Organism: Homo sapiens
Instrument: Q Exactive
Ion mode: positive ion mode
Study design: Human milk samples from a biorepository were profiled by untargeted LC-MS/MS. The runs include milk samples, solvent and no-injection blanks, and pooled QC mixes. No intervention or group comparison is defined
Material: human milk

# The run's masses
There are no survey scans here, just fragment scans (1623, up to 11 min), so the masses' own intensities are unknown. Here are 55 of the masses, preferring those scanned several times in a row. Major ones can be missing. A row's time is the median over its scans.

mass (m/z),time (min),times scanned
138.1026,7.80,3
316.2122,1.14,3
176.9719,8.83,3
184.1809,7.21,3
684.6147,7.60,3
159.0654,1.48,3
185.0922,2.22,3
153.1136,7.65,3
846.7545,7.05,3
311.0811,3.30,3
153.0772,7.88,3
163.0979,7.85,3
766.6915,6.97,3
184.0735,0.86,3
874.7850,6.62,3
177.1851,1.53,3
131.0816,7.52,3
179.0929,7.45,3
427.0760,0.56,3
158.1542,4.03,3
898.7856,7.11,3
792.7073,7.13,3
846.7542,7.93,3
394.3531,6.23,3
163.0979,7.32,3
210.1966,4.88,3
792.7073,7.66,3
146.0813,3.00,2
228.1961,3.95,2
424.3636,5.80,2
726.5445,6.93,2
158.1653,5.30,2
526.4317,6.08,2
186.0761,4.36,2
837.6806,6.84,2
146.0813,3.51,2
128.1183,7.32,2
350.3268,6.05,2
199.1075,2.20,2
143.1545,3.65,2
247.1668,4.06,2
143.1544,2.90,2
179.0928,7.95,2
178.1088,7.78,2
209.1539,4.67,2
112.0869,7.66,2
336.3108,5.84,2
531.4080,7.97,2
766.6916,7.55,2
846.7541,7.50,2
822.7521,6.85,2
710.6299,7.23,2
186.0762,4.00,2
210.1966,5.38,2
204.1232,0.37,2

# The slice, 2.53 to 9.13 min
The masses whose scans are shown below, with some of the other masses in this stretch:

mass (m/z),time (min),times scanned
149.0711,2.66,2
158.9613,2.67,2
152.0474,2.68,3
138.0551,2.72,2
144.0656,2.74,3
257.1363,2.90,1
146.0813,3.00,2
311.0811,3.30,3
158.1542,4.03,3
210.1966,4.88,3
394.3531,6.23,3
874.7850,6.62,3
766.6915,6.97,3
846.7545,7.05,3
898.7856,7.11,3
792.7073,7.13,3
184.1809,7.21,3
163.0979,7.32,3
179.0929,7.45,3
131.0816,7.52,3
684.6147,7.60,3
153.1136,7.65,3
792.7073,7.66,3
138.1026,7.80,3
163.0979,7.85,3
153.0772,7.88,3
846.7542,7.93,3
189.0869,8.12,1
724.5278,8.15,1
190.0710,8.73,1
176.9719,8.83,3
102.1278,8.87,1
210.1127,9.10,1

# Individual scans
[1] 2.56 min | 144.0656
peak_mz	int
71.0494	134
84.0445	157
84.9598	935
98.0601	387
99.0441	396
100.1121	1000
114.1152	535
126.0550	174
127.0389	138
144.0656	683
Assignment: Losses from the precursor: H2O to 126.0550, CH3NO to 99.0441, CH2O2 to 98.0601, C2H4O2 to 84.0445. Ion formula C6H10NO3+; adduct and structure open. Much of the strong signal is not assigned to this ion.

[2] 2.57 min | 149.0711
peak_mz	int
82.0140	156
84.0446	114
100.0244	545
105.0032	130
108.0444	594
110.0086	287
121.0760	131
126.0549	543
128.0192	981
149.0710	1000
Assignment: Losses from the precursor: CO to 121.0760. Tentative composition C8H9N2O+. A better scan would help confirm this. Much of the strong signal is not assigned to this ion.

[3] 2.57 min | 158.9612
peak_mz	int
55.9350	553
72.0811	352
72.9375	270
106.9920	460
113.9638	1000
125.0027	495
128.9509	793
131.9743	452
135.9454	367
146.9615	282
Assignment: Reads as inorganic or metal-containing ion.

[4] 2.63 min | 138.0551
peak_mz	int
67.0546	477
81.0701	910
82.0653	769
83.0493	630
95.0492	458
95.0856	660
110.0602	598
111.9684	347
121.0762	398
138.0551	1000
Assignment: Losses from the precursor: CO to 110.0602, HNCO to 95.0492. Ion formula C7H8NO2+; adduct and structure open.

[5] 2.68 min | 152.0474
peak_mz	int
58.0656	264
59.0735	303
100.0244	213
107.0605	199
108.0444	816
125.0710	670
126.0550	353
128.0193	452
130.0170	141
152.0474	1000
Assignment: Fragments with one fitting formula: 108.0444 C6H6NO+, 58.0656 C3H8N+.

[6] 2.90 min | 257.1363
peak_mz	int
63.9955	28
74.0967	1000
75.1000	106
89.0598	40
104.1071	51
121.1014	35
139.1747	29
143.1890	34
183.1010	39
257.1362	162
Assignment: Fragments with one fitting formula: 104.1071 C5H14NO+, 74.0967 C4H12N+.

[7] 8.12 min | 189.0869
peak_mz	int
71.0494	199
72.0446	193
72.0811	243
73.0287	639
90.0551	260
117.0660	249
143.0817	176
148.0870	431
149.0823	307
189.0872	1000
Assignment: Ion formula C7H13N2O4+; adduct and structure open. Likely class: Carboxylic acids and derivatives.

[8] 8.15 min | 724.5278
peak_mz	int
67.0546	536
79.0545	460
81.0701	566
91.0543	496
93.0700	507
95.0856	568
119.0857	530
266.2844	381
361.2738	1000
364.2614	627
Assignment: Ion formula C41H75NO7P+; adduct and structure open. Likely class: Glycerophospholipids.

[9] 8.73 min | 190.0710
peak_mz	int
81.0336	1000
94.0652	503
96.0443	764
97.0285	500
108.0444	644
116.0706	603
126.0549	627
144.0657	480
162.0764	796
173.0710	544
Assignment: Ion formula C7H12NO5+; adduct and structure open.

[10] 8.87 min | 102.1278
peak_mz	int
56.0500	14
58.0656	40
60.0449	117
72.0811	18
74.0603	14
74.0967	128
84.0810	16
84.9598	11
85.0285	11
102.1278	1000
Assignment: Likely formula C6H15N ([M+H]+, ion C6H16N+). Likely class: Organonitrogen compounds.
Possible structures for C6H15N [M+H]+ (probability): Triethylamine, CCN(CC)CC, p=0.56; other, p=0.44

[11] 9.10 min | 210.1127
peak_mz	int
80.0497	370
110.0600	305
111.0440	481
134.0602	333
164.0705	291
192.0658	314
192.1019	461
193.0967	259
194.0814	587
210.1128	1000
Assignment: Ion formula C11H16NO3+; adduct and structure open.

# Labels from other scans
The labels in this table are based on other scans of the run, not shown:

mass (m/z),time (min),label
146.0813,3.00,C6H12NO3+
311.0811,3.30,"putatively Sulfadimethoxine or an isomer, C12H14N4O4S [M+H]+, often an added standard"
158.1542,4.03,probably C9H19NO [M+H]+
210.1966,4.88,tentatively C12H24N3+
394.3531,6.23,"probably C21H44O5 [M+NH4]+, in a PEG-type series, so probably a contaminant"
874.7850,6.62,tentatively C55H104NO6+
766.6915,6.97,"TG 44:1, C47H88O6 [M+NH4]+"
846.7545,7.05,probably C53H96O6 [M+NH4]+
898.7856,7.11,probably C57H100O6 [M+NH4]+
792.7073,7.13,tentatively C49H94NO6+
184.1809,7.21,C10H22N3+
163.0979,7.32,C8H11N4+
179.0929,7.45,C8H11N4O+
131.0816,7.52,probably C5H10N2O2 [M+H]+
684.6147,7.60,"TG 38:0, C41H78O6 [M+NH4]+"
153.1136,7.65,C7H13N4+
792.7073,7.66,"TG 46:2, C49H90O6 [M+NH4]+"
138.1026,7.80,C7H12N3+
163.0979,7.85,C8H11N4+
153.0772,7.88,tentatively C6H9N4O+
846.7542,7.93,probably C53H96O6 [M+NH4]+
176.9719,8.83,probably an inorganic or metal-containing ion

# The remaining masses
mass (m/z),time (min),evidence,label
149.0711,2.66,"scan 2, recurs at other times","tentatively C8H9N2O+ (the spectrum may be mixed) (perhaps background, or a peak's tail)"
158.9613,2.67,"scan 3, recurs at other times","probably an inorganic or metal-containing ion (perhaps background, or a peak's tail)"
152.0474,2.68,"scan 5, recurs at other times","unassigned (perhaps background, or a peak's tail)"
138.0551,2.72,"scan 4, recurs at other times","C7H8NO2+ (perhaps background, or a peak's tail)"
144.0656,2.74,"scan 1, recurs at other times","probably C6H10NO3+ (the spectrum may be mixed) (perhaps background, or a peak's tail)"
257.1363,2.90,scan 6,unassigned
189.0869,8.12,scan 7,C7H13N2O4+
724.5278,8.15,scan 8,C41H75NO7P+
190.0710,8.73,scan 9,C7H12NO5+
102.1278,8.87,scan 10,probably C6H15N [M+H]+
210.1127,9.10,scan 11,C11H16NO3+